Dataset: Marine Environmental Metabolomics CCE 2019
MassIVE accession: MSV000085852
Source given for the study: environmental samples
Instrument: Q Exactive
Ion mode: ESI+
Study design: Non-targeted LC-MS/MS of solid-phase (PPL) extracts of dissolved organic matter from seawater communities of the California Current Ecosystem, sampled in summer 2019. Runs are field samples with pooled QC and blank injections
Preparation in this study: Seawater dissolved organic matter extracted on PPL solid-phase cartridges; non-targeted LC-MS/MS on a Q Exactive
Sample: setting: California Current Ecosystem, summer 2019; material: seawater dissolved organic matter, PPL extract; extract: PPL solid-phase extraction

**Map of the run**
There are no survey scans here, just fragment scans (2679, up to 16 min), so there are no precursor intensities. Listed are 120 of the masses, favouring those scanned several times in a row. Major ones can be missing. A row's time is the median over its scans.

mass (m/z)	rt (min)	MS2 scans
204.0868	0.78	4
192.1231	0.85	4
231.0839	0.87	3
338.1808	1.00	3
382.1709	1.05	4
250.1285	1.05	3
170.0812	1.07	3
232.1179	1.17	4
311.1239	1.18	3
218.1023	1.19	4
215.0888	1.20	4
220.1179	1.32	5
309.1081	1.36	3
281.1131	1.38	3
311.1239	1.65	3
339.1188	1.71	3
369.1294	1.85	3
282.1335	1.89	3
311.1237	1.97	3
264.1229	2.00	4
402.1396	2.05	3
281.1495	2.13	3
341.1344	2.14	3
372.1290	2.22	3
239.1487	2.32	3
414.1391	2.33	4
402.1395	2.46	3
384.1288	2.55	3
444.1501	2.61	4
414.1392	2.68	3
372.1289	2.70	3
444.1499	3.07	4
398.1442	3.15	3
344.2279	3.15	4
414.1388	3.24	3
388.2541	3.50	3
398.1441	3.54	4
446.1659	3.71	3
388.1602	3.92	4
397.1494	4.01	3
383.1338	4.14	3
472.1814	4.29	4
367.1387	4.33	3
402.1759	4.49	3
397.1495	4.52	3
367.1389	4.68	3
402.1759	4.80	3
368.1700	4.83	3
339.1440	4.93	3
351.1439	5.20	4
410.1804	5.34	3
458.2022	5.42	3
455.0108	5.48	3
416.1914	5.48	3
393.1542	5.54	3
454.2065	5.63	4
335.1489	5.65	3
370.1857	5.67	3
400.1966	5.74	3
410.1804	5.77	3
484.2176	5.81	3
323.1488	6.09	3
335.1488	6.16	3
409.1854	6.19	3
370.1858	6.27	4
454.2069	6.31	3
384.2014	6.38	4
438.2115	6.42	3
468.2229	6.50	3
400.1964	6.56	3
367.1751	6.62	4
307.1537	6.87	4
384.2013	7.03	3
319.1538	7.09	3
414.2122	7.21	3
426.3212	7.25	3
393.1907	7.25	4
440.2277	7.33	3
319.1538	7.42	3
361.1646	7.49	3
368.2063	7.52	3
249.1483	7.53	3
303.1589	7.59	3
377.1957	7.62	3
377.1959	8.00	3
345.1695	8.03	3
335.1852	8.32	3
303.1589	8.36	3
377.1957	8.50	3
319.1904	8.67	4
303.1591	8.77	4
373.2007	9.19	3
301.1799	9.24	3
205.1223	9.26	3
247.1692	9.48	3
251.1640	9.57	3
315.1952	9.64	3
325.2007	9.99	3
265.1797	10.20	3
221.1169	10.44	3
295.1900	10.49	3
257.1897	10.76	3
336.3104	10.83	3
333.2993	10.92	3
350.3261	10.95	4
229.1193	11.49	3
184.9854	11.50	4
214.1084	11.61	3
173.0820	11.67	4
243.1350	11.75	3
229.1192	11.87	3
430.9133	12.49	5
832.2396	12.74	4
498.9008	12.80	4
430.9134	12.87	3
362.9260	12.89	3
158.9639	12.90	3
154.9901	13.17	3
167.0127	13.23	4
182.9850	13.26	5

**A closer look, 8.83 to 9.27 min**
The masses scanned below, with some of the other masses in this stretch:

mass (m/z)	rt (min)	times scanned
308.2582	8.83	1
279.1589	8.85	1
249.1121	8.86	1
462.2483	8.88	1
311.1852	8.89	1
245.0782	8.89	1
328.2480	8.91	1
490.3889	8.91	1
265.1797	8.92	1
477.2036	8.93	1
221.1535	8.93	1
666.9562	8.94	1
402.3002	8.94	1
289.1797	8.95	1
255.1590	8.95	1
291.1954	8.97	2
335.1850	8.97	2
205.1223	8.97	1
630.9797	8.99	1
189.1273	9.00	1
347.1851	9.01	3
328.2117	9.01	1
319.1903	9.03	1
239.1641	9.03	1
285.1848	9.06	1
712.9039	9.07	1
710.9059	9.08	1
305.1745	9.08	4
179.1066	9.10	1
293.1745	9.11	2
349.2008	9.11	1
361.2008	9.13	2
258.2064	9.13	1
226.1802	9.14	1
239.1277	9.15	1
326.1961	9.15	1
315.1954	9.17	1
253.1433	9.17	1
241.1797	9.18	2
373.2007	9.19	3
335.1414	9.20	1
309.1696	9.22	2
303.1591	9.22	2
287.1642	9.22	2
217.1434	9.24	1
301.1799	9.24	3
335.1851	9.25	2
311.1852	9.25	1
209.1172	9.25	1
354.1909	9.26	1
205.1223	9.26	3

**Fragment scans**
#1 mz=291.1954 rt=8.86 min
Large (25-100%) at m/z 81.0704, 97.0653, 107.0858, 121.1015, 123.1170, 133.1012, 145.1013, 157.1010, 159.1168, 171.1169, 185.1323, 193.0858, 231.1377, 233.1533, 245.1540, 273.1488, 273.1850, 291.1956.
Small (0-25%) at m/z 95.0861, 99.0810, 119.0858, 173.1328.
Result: Ion formula C18H27O3+; adduct and structure open. Confidence 1.00.
Peak formulas, by exact mass:
291.1956 C18H27O3+ precursor
273.1850 C18H25O2+ (loss of H2O)
245.1540 C16H21O2+ (loss of C2H6O)
233.1533 C15H21O2+ (loss of C3H6O)
231.1377 C15H19O2+ (loss of C3H8O)
193.0858 C11H13O3+ (loss of C7H14)
185.1323 C14H17+ (loss of C4H10O3)
173.1328 C13H17+ (loss of C5H10O3)
171.1169 C13H15+ (loss of C5H12O3)
123.1170 C9H15+ (loss of C9H12O3)
119.0858 C9H11+ (loss of C9H16O3)
107.0858 C8H11+ (loss of C10H16O3)
99.0810 C6H11O+ (loss of C12H16O2)
97.0653 C6H9O+ (loss of C12H18O2)
95.0861 C7H11+ (loss of C11H16O3)
81.0704 C6H9+

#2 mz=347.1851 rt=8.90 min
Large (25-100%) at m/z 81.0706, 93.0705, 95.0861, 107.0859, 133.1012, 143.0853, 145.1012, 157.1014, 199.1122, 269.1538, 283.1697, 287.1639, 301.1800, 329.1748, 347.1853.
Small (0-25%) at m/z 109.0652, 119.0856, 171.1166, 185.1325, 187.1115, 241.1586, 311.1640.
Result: Ion formula C20H27O5+; adduct and structure open. Confidence 1.00.
Peak formulas, by exact mass:
347.1853 C20H27O5+ precursor
329.1748 C20H25O4+ (loss of H2O)
311.1640 C20H23O3+ (loss of 2 H2O)
301.1800 C19H25O3+ (loss of CH2O2)
283.1697 C19H23O2+ (loss of CH2O2 + H2O)
269.1538 C18H21O2+ (loss of C2H6O3)
241.1586 C17H21O+ (loss of C3H6O4)
199.1122 C14H15O+ (loss of C6H12O4)
187.1115 C13H15O+ (loss of C7H12O4)
185.1325 C14H17+ (loss of C6H10O5)
171.1166 C13H15+ (loss of C7H12O5)
143.0853 C11H11+
119.0856 C9H11+
109.0652 C7H9O+
107.0859 C8H11+
95.0861 C7H11+
93.0705 C7H9+
81.0706 C6H9+

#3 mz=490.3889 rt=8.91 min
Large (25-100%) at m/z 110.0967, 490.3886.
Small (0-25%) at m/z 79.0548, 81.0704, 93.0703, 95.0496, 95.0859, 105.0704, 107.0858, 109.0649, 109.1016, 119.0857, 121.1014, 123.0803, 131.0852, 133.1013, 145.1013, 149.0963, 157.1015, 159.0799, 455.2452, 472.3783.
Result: Ion formula C30H52NO4+; adduct and structure open. Confidence 0.99.
Peak formulas, by exact mass:
490.3886 C30H52NO4+ precursor
472.3783 C30H50NO3+ (loss of H2O)
119.0857 C9H11+
110.0967 C7H12N+
109.1016 C8H13+
109.0649 C7H9O+
107.0858 C8H11+
105.0704 C8H9+
95.0496 C6H7O+
93.0703 C7H9+
81.0704 C6H9+

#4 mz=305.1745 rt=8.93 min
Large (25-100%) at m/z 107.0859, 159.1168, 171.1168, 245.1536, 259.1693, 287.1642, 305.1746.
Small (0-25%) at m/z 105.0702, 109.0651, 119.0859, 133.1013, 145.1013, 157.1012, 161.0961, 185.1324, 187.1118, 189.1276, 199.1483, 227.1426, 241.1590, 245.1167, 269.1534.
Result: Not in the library, but it fragments like parthenolide (C=C1C(=O)OC2C1CCC(C)=CCCC1(C)OC21) offset by +56.0262 = +C3H4O. Likely C18H24O4, observed as [M+H]+. The link is tentative.
Peak formulas, by exact mass:
305.1746 C18H25O4+ precursor
287.1642 C18H23O3+ (loss of H2O)
269.1534 C18H21O2+ (loss of 2 H2O)
259.1693 C17H23O2+ (loss of CH2O2)
245.1536 C16H21O2+ (loss of C2H4O2)
241.1590 C17H21O+ (loss of CH2O2 + H2O)
189.1276 C13H17O+ (loss of C5H8O3)
187.1118 C13H15O+ (loss of C5H10O3)
185.1324 C14H17+ (loss of C4H8O4)
171.1168 C13H15+ (loss of C5H10O4)
119.0859 C9H11+ (loss of C9H14O4)
109.0651 C7H9O+ (loss of C11H16O3)
107.0859 C8H11+ (loss of C10H14O4)
105.0702 C8H9+

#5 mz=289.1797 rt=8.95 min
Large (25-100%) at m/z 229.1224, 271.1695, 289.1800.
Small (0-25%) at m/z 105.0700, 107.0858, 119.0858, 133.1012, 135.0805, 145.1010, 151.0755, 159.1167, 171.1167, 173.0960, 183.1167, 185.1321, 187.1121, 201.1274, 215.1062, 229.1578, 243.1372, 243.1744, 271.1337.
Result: Ion formula C18H25O3+; adduct and structure open. Confidence 0.98.
Peak formulas, by exact mass:
289.1800 C18H25O3+ precursor
271.1695 C18H23O2+ (loss of H2O)
243.1744 C17H23O+ (loss of CH2O2)
229.1224 C15H17O2+ (loss of C3H8O)
201.1274 C14H17O+ (loss of C4H8O2)
187.1121 C13H15O+ (loss of C5H10O2)
185.1321 C14H17+ (loss of C4H8O3)
183.1167 C14H15+ (loss of C4H10O3)
171.1167 C13H15+ (loss of C5H10O3)
151.0755 C9H11O2+ (loss of C9H14O)
135.0805 C9H11O+ (loss of C9H14O2)
119.0858 C9H11+ (loss of C9H14O3)
107.0858 C8H11+ (loss of C10H14O3)
105.0700 C8H9+ (loss of C10H16O3)

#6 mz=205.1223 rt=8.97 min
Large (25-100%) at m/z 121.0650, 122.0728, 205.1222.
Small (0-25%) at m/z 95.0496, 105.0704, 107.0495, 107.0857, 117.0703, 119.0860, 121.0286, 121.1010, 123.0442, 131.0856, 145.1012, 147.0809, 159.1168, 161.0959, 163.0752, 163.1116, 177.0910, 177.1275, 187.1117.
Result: Ion formula C13H17O2+; adduct and structure open. Confidence 1.00.
Peak formulas, by exact mass:
205.1222 C13H17O2+ precursor
187.1117 C13H15O+ (loss of H2O)
177.1275 C12H17O+ (loss of CO)
177.0910 C11H13O2+ (loss of C2H4)
163.1116 C11H15O+ (loss of C2H2O)
163.0752 C10H11O2+ (loss of C3H6)
147.0809 C10H11O+ (loss of C3H6O)
131.0856 C10H11+ (loss of C3H6O2)
123.0442 C7H7O2+ (loss of C6H10)
122.0728 C8H10O+•
121.0650 C8H9O+ (loss of C5H8O)
121.0286 C7H5O2+ (loss of C6H12)
119.0860 C9H11+ (loss of C4H6O2)
117.0703 C9H9+ (loss of C4H8O2)
107.0857 C8H11+ (loss of C5H6O2)
107.0495 C7H7O+ (loss of C6H10O)
105.0704 C8H9+ (loss of C5H8O2)
95.0496 C6H7O+ (loss of C7H10O)

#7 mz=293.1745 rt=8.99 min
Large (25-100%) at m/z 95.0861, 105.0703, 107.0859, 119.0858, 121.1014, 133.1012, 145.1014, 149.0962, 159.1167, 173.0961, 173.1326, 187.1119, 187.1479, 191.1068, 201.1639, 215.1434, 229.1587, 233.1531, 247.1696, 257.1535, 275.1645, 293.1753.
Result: Ion formula C17H25O4+; adduct and structure open. Confidence 1.00.
Peak formulas, by exact mass:
293.1753 C17H25O4+ precursor
275.1645 C17H23O3+ (loss of H2O)
257.1535 C17H21O2+ (loss of 2 H2O)
247.1696 C16H23O2+ (loss of CH2O2)
229.1587 C16H21O+ (loss of CH2O2 + H2O)
215.1434 C15H19O+ (loss of C2H6O3)
201.1639 C15H21+ (loss of C2H4O4)
191.1068 C12H15O2+ (loss of C5H10O2)
187.1479 C14H19+ (loss of C3H6O4)
187.1119 C13H15O+ (loss of C4H10O3)
173.1326 C13H17+ (loss of C4H8O4)
149.0962 C10H13O+ (loss of C7H12O3)
119.0858 C9H11+ (loss of C8H14O4)
107.0859 C8H11+ (loss of C9H14O4)
105.0703 C8H9+ (loss of C9H16O4)
95.0861 C7H11+ (loss of C10H14O4)

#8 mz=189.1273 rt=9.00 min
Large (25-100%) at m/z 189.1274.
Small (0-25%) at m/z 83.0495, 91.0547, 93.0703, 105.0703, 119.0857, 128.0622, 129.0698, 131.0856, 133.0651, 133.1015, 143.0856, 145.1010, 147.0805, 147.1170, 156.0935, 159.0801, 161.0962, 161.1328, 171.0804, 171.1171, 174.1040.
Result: Ion formula C13H17O+; adduct and structure open. Confidence 1.00.
Peak formulas, by exact mass:
189.1274 C13H17O+ precursor
174.1040 C12H14O+•
171.1171 C13H15+ (loss of H2O)
161.1328 C12H17+ (loss of CO)
159.0801 C11H11O+ (loss of C2H6)
156.0935 C12H12+•
147.1170 C11H15+ (loss of C2H2O)
147.0805 C10H11O+ (loss of C3H6)
143.0856 C11H11+ (loss of C2H6O)
133.0651 C9H9O+ (loss of C4H8)
131.0856 C10H11+ (loss of C3H6O)
129.0698 C10H9+ (loss of C3H8O)
128.0622 C10H8+•
119.0857 C9H11+ (loss of C4H6O)
105.0703 C8H9+ (loss of C5H8O)
93.0703 C7H9+ (loss of C6H8O)
91.0547 C7H7+ (loss of C6H10O)
83.0495 C5H7O+ (loss of C8H10)

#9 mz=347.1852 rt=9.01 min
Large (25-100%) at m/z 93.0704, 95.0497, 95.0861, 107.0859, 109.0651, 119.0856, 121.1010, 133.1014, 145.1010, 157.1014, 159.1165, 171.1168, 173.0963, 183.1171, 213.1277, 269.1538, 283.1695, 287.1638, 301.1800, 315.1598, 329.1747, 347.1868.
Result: Ion formula C20H27O5+; adduct and structure open. Confidence 1.00.
Peak formulas, by exact mass:
347.1868 C20H27O5+ precursor
329.1747 C20H25O4+ (loss of H2O)
315.1598 C19H23O4+ (loss of CH4O)
301.1800 C19H25O3+ (loss of CH2O2)
283.1695 C19H23O2+ (loss of CH2O2 + H2O)
269.1538 C18H21O2+ (loss of C2H6O3)
213.1277 C15H17O+ (loss of C5H10O4)
183.1171 C14H15+ (loss of C6H12O5)
171.1168 C13H15+ (loss of C7H12O5)
119.0856 C9H11+
109.0651 C7H9O+
107.0859 C8H11+
95.0861 C7H11+
95.0497 C6H7O+
93.0704 C7H9+

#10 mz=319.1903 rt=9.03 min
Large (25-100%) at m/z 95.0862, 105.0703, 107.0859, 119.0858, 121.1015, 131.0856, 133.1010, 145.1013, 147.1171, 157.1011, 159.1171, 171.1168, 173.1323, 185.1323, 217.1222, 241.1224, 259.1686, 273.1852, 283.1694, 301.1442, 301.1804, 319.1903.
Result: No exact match. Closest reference: parthenolide, C=C1C(=O)OC2C1CCC(C)=CCCC1(C)OC21 ([M+H]+ 249.1485), shifted by +70.0419 (+C4H6O). Ion C19H27O4+, neutral C19H26O4. Treat the relationship as a lead only.
Peak formulas, by exact mass:
319.1903 C19H27O4+ precursor
301.1804 C19H25O3+ (loss of H2O)
283.1694 C19H23O2+ (loss of 2 H2O)
273.1852 C18H25O2+ (loss of CH2O2)
241.1224 C16H17O2+
217.1222 C14H17O2+ (loss of C5H10O2)
185.1323 C14H17+ (loss of C5H10O4)
171.1168 C13H15+ (loss of C6H12O4)
147.1171 C11H15+ (loss of C8H12O4)
131.0856 C10H11+ (loss of C9H16O4)
119.0858 C9H11+
107.0859 C8H11+
105.0703 C8H9+
95.0862 C7H11+

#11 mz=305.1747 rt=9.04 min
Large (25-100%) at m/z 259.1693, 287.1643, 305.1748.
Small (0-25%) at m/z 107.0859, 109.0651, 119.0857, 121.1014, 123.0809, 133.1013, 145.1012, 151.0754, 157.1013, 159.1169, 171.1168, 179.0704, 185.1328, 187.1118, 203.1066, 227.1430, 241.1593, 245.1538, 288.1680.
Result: Ion formula C18H25O4+; adduct and structure open. Confidence 1.00.
Peak formulas, by exact mass:
305.1748 C18H25O4+ precursor
287.1643 C18H23O3+ (loss of H2O)
259.1693 C17H23O2+ (loss of CH2O2)
245.1538 C16H21O2+ (loss of C2H4O2)
241.1593 C17H21O+ (loss of CH2O2 + H2O)
227.1430 C16H19O+ (loss of C2H6O3)
203.1066 C13H15O2+ (loss of C5H10O2)
187.1118 C13H15O+ (loss of C5H10O3)
185.1328 C14H17+ (loss of C4H8O4)
179.0704 C10H11O3+ (loss of C8H14O)
171.1168 C13H15+ (loss of C5H10O4)
151.0754 C9H11O2+ (loss of C9H14O2)
123.0809 C8H11O+ (loss of C10H14O3)
119.0857 C9H11+ (loss of C9H14O4)
109.0651 C7H9O+ (loss of C11H16O3)
107.0859 C8H11+ (loss of C10H14O4)

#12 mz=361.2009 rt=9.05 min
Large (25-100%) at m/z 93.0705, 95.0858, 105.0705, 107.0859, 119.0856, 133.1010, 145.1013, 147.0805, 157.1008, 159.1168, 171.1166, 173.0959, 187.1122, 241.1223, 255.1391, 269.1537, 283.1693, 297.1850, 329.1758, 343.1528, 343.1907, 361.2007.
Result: Ion formula C21H29O5+; adduct and structure open. Confidence 1.00.
Peak formulas, by exact mass:
361.2007 C21H29O5+ precursor
343.1907 C21H27O4+ (loss of H2O)
329.1758 C20H25O4+ (loss of CH4O)
297.1850 C20H25O2+ (loss of CH2O2 + H2O)
283.1693 C19H23O2+ (loss of C2H6O3)
269.1537 C18H21O2+ (loss of C3H8O3)
255.1391 C17H19O2+ (loss of C4H10O3)
241.1223 C16H17O2+ (loss of C5H12O3)
187.1122 C13H15O+ (loss of C8H14O4)
171.1166 C13H15+ (loss of C8H14O5)
147.0805 C10H11O+
119.0856 C9H11+
107.0859 C8H11+
105.0705 C8H9+
95.0858 C7H11+
93.0705 C7H9+

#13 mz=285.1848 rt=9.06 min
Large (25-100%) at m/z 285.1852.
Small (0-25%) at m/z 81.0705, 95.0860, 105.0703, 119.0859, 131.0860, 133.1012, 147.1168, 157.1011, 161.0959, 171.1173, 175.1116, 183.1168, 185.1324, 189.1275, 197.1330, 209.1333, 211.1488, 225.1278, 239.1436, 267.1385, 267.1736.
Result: Ion formula C19H25O2+; adduct and structure open. Confidence 1.00.
Peak formulas, by exact mass:
285.1852 C19H25O2+ precursor
239.1436 C17H19O+ (loss of C2H6O)
225.1278 C16H17O+ (loss of C3H8O)
211.1488 C16H19+ (loss of C3H6O2)
209.1333 C16H17+ (loss of C3H8O2)
197.1330 C15H17+ (loss of C4H8O2)
189.1275 C13H17O+ (loss of C6H8O)
185.1324 C14H17+ (loss of C5H8O2)
183.1168 C14H15+ (loss of C5H10O2)
175.1116 C12H15O+ (loss of C7H10O)
171.1173 C13H15+ (loss of C6H10O2)
147.1168 C11H15+ (loss of C8H10O2)
131.0860 C10H11+ (loss of C9H14O2)
119.0859 C9H11+ (loss of C10H14O2)
105.0703 C8H9+ (loss of C11H16O2)
95.0860 C7H11+ (loss of C12H14O2)
81.0705 C6H9+

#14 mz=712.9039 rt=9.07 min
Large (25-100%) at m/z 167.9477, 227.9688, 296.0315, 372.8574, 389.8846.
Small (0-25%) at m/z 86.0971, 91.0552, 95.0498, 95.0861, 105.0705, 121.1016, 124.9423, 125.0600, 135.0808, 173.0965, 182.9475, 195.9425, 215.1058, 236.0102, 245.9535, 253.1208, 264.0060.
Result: Fragments with one fitting formula: 135.0808 C9H11O+, 125.0600 C7H9O2+, 95.0861 C7H11+, 86.0971 C5H12N+. Often a marker: 86.0971 (leucine or isoleucine immonium); isomers are possible. No formula scored well. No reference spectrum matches.

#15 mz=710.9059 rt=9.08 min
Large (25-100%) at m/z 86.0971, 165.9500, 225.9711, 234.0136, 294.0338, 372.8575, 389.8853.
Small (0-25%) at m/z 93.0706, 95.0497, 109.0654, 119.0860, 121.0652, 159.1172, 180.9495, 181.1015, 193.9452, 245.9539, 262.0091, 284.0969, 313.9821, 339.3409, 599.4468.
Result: Fragments with one fitting formula: 121.0652 C8H9O+, 119.0860 C9H11+, 109.0654 C7H9O+, 95.0497 C6H7O+, 93.0706 C7H9+, 86.0971 C5H12N+. Often a marker: 86.0971 (leucine or isoleucine immonium); isomers are possible. No formula scored well. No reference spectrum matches.

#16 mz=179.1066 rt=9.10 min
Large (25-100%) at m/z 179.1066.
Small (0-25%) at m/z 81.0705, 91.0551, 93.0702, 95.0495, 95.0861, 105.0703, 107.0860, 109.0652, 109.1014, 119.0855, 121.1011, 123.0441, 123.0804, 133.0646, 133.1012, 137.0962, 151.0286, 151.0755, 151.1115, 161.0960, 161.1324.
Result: Ion formula C11H15O2+; adduct and structure open. Confidence 1.00.
Peak formulas, by exact mass:
179.1066 C11H15O2+ precursor
151.1115 C10H15O+ (loss of CO)
151.0755 C9H11O2+ (loss of C2H4)
137.0962 C9H13O+ (loss of C2H2O)
133.0646 C9H9O+ (loss of C2H6O)
123.0804 C8H11O+ (loss of C3H4O)
123.0441 C7H7O2+ (loss of C4H8)
119.0855 C9H11+ (loss of C2H4O2)
109.1014 C8H13+ (loss of C3H2O2)
109.0652 C7H9O+ (loss of C4H6O)
107.0860 C8H11+ (loss of C3H4O2)
105.0703 C8H9+ (loss of C3H6O2)
95.0861 C7H11+ (loss of C4H4O2)
95.0495 C6H7O+ (loss of C5H8O)
93.0702 C7H9+ (loss of C4H6O2)
91.0551 C7H7+ (loss of C4H8O2)
81.0705 C6H9+ (loss of C5H6O2)

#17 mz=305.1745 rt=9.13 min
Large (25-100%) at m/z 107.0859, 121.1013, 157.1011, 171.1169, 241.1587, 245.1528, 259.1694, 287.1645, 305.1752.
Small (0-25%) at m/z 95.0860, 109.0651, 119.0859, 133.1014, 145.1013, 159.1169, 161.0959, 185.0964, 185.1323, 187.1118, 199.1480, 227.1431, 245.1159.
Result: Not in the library, but it fragments like parthenolide (C=C1C(=O)OC2C1CCC(C)=CCCC1(C)OC21) offset by +56.0262 = +C3H4O. Formula C18H24O4, [M+H]+. The scaffold is a hypothesis.
Peak formulas, by exact mass:
305.1752 C18H25O4+ precursor
287.1645 C18H23O3+ (loss of H2O)
259.1694 C17H23O2+ (loss of CH2O2)
241.1587 C17H21O+ (loss of CH2O2 + H2O)
227.1431 C16H19O+ (loss of C2H6O3)
187.1118 C13H15O+ (loss of C5H10O3)
185.1323 C14H17+ (loss of C4H8O4)
185.0964 C13H13O+ (loss of C5H12O3)
171.1169 C13H15+ (loss of C5H10O4)
119.0859 C9H11+ (loss of C9H14O4)
109.0651 C7H9O+ (loss of C11H16O3)
107.0859 C8H11+ (loss of C10H14O4)
95.0860 C7H11+

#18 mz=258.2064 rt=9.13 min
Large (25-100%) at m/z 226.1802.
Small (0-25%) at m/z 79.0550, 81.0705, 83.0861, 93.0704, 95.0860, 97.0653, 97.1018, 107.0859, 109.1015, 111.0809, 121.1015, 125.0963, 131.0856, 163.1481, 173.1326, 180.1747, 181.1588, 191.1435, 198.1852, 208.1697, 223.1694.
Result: Ion formula C14H28NO3+; adduct and structure open. Confidence 1.00. Class: Fatty Acyls.
Peak formulas, by exact mass:
226.1802 C13H24NO2+ (loss of CH4O)
208.1697 C13H22NO+
181.1588 C12H21O+ (loss of C2H7NO2)
180.1747 C12H22N+ (loss of C2H6O3)
173.1326 C13H17+
163.1481 C12H19+
107.0859 C8H11+
97.1018 C7H13+ (loss of C7H15NO3)
95.0860 C7H11+ (loss of C7H17NO3)
93.0704 C7H9+
83.0861 C6H11+ (loss of C8H17NO3)
81.0705 C6H9+ (loss of C8H19NO3)

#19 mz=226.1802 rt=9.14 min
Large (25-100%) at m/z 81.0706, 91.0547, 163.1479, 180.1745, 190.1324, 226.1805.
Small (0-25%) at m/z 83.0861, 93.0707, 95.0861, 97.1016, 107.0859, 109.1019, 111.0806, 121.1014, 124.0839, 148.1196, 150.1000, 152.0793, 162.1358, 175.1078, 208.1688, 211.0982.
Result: Ion formula C13H24NO2+; adduct and structure open. Confidence 0.97.
Peak formulas, by exact mass:
226.1805 C13H24NO2+ precursor
180.1745 C12H22N+ (loss of CH2O2)
163.1479 C12H19+ (loss of CH5NO2)
111.0806 C7H11O+ (loss of C6H13NO)
109.1019 C8H13+ (loss of C5H11NO2)
107.0859 C8H11+ (loss of C5H13NO2)
97.1016 C7H13+ (loss of C6H11NO2)
95.0861 C7H11+ (loss of C6H13NO2)
93.0707 C7H9+ (loss of C6H15NO2)
91.0547 C7H7+
83.0861 C6H11+ (loss of C7H13NO2)
81.0706 C6H9+ (loss of C7H15NO2)

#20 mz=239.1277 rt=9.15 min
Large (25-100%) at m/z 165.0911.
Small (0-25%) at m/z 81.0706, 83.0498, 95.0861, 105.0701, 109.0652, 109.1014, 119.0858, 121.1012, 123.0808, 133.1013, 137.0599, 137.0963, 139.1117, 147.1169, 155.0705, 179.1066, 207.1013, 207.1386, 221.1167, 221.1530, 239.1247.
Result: Likely formula C13H18O4 ([M+H]+, ion C13H19O4+). Confidence 0.84.
Peak formulas, by exact mass:
207.1013 C12H15O3+ (loss of CH4O)
179.1066 C11H15O2+ (loss of C2H4O2)
165.0911 C10H13O2+ (loss of C3H6O2)
155.0705 C8H11O3+ (loss of C5H8O)
147.1169 C11H15+ (loss of C2H4O4)
139.1117 C9H15O+ (loss of C4H4O3)
137.0963 C9H13O+ (loss of C4H6O3)
137.0599 C8H9O2+ (loss of C5H10O2)
123.0808 C8H11O+ (loss of C5H8O3)
119.0858 C9H11+ (loss of C4H8O4)
109.1014 C8H13+ (loss of C5H6O4)
109.0652 C7H9O+ (loss of C6H10O3)
105.0701 C8H9+ (loss of C5H10O4)
95.0861 C7H11+ (loss of C6H8O4)
83.0498 C5H7O+ (loss of C8H12O3)
81.0706 C6H9+ (loss of C7H10O4)

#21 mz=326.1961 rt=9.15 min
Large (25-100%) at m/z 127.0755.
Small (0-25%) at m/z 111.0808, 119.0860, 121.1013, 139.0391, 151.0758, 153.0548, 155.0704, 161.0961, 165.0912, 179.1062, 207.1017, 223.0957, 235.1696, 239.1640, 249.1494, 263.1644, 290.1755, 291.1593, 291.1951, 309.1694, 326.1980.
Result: Likely formula C17H24O5 ([M+NH4]+, ion C17H28NO5+). Confidence 0.90.
Peak formulas, by exact mass:
326.1980 C17H28NO5+ precursor
309.1694 C17H25O5+ (loss of NH3)
291.1593 C17H23O4+ (loss of H2O + NH3)
290.1755 C17H24NO3+ (loss of 2 H2O)
263.1644 C16H23O3+ (loss of CH5NO2)
235.1696 C15H23O2+ (loss of C2H5NO3)
207.1017 C12H15O3+ (loss of C5H13NO2)
179.1062 C11H15O2+ (loss of C6H13NO3)
165.0912 C10H13O2+ (loss of C7H15NO3)
155.0704 C8H11O3+ (loss of C9H17NO2)
153.0548 C8H9O3+ (loss of C9H19NO2)
139.0391 C7H7O3+ (loss of C10H21NO2)
127.0755 C7H11O2+ (loss of C10H17NO3)
119.0860 C9H11+

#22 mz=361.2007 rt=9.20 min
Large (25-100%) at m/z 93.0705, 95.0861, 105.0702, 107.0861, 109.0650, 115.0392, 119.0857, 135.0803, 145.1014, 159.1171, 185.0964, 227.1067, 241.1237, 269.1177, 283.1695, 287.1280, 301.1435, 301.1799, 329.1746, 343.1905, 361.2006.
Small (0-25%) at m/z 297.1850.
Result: Ion formula C21H29O5+; adduct and structure open. Confidence 0.99.
Peak formulas, by exact mass:
361.2006 C21H29O5+ precursor
343.1905 C21H27O4+ (loss of H2O)
329.1746 C20H25O4+ (loss of CH4O)
301.1799 C19H25O3+ (loss of C2H4O2)
301.1435 C18H21O4+ (loss of C3H8O)
297.1850 C20H25O2+ (loss of CH2O2 + H2O)
287.1280 C17H19O4+ (loss of C4H10O)
283.1695 C19H23O2+ (loss of C2H6O3)
241.1237 C16H17O2+ (loss of C5H12O3)
227.1067 C15H15O2+ (loss of C6H14O3)
185.0964 C13H13O+ (loss of C8H16O4)
135.0803 C9H11O+
119.0857 C9H11+
115.0392 C5H7O3+
109.0650 C7H9O+
107.0861 C8H11+
105.0702 C8H9+
95.0861 C7H11+
93.0705 C7H9+

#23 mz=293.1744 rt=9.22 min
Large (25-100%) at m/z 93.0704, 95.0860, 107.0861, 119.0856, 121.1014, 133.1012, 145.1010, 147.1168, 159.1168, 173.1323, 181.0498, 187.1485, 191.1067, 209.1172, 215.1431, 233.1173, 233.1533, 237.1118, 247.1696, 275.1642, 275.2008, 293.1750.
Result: Ion formula C17H25O4+; adduct and structure open. Confidence 1.00.
Peak formulas, by exact mass:
293.1750 C17H25O4+ precursor
275.1642 C17H23O3+ (loss of H2O)
247.1696 C16H23O2+ (loss of CH2O2)
237.1118 C13H17O4+ (loss of C4H8)
233.1533 C15H21O2+ (loss of C2H4O2)
233.1173 C14H17O3+ (loss of C3H8O)
215.1431 C15H19O+ (loss of C2H6O3)
209.1172 C12H17O3+ (loss of C5H8O)
191.1067 C12H15O2+ (loss of C5H10O2)
187.1485 C14H19+ (loss of C3H6O4)
181.0498 C9H9O4+ (loss of C8H16)
173.1323 C13H17+ (loss of C4H8O4)
147.1168 C11H15+ (loss of C6H10O4)
119.0856 C9H11+ (loss of C8H14O4)
107.0861 C8H11+ (loss of C9H14O4)
95.0860 C7H11+ (loss of C10H14O4)
93.0704 C7H9+

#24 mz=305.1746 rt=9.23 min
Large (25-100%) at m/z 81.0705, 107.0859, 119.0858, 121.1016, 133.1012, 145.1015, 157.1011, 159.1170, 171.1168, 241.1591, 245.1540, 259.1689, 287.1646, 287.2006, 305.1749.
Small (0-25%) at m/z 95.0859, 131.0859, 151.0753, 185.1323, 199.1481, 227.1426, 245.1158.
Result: Ion formula C18H25O4+; adduct and structure open. Confidence 1.00.
Peak formulas, by exact mass:
305.1749 C18H25O4+ precursor
287.1646 C18H23O3+ (loss of H2O)
245.1540 C16H21O2+ (loss of C2H4O2)
241.1591 C17H21O+ (loss of CH2O2 + H2O)
199.1481 C15H19+ (loss of C3H6O4)
185.1323 C14H17+ (loss of C4H8O4)
171.1168 C13H15+ (loss of C5H10O4)
151.0753 C9H11O2+ (loss of C9H14O2)
131.0859 C10H11+ (loss of C8H14O4)
119.0858 C9H11+ (loss of C9H14O4)
107.0859 C8H11+ (loss of C10H14O4)
95.0859 C7H11+
81.0705 C6H9+

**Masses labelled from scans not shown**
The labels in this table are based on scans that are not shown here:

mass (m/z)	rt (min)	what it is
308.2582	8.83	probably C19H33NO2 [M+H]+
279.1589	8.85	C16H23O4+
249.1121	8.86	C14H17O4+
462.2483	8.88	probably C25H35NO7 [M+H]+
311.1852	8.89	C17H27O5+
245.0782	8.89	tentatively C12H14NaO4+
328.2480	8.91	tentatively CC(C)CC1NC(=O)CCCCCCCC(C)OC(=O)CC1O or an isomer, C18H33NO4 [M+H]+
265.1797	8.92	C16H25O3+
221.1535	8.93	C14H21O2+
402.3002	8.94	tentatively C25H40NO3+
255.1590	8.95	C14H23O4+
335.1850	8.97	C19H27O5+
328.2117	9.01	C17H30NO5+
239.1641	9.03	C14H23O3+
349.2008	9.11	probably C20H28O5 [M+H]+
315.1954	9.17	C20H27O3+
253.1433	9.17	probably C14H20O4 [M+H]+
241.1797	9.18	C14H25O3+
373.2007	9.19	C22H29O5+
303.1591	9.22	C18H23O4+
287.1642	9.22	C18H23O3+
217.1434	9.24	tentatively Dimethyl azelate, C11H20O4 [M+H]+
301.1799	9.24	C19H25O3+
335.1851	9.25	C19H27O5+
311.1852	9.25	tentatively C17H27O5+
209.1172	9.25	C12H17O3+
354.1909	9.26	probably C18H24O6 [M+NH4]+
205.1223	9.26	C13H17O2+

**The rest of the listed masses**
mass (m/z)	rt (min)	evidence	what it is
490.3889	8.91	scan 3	C30H52NO4+
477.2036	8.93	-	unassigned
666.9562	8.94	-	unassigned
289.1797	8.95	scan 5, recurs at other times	C18H25O3+ (perhaps background, or a peak's tail)
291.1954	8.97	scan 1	C18H27O3+
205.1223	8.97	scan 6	C13H17O2+
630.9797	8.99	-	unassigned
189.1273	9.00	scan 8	C13H17O+
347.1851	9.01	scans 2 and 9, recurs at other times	C20H27O5+ (perhaps background, or a peak's tail)
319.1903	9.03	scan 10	probably C19H26O4 [M+H]+
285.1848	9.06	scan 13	C19H25O2+
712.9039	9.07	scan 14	unassigned
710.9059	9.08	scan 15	unassigned
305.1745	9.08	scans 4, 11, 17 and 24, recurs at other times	probably C18H24O4 [M+H]+ (perhaps background, or a peak's tail)
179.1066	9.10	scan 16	C11H15O2+
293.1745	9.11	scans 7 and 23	C17H25O4+
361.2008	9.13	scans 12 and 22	C21H29O5+
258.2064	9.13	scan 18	C14H28NO3+
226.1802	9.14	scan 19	C13H24NO2+
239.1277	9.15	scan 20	probably C13H18O4 [M+H]+
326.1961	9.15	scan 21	probably C17H24O5 [M+NH4]+
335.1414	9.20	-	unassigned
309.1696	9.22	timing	probably [M+H]+ of the molecule that gives 326.1961 (C17H24O5)

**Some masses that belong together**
- At 9.15 min, 2 masses probably come from one molecule, C17H24O5: 326.1961 [M+NH4]+ and 309.1696 [M+H]+.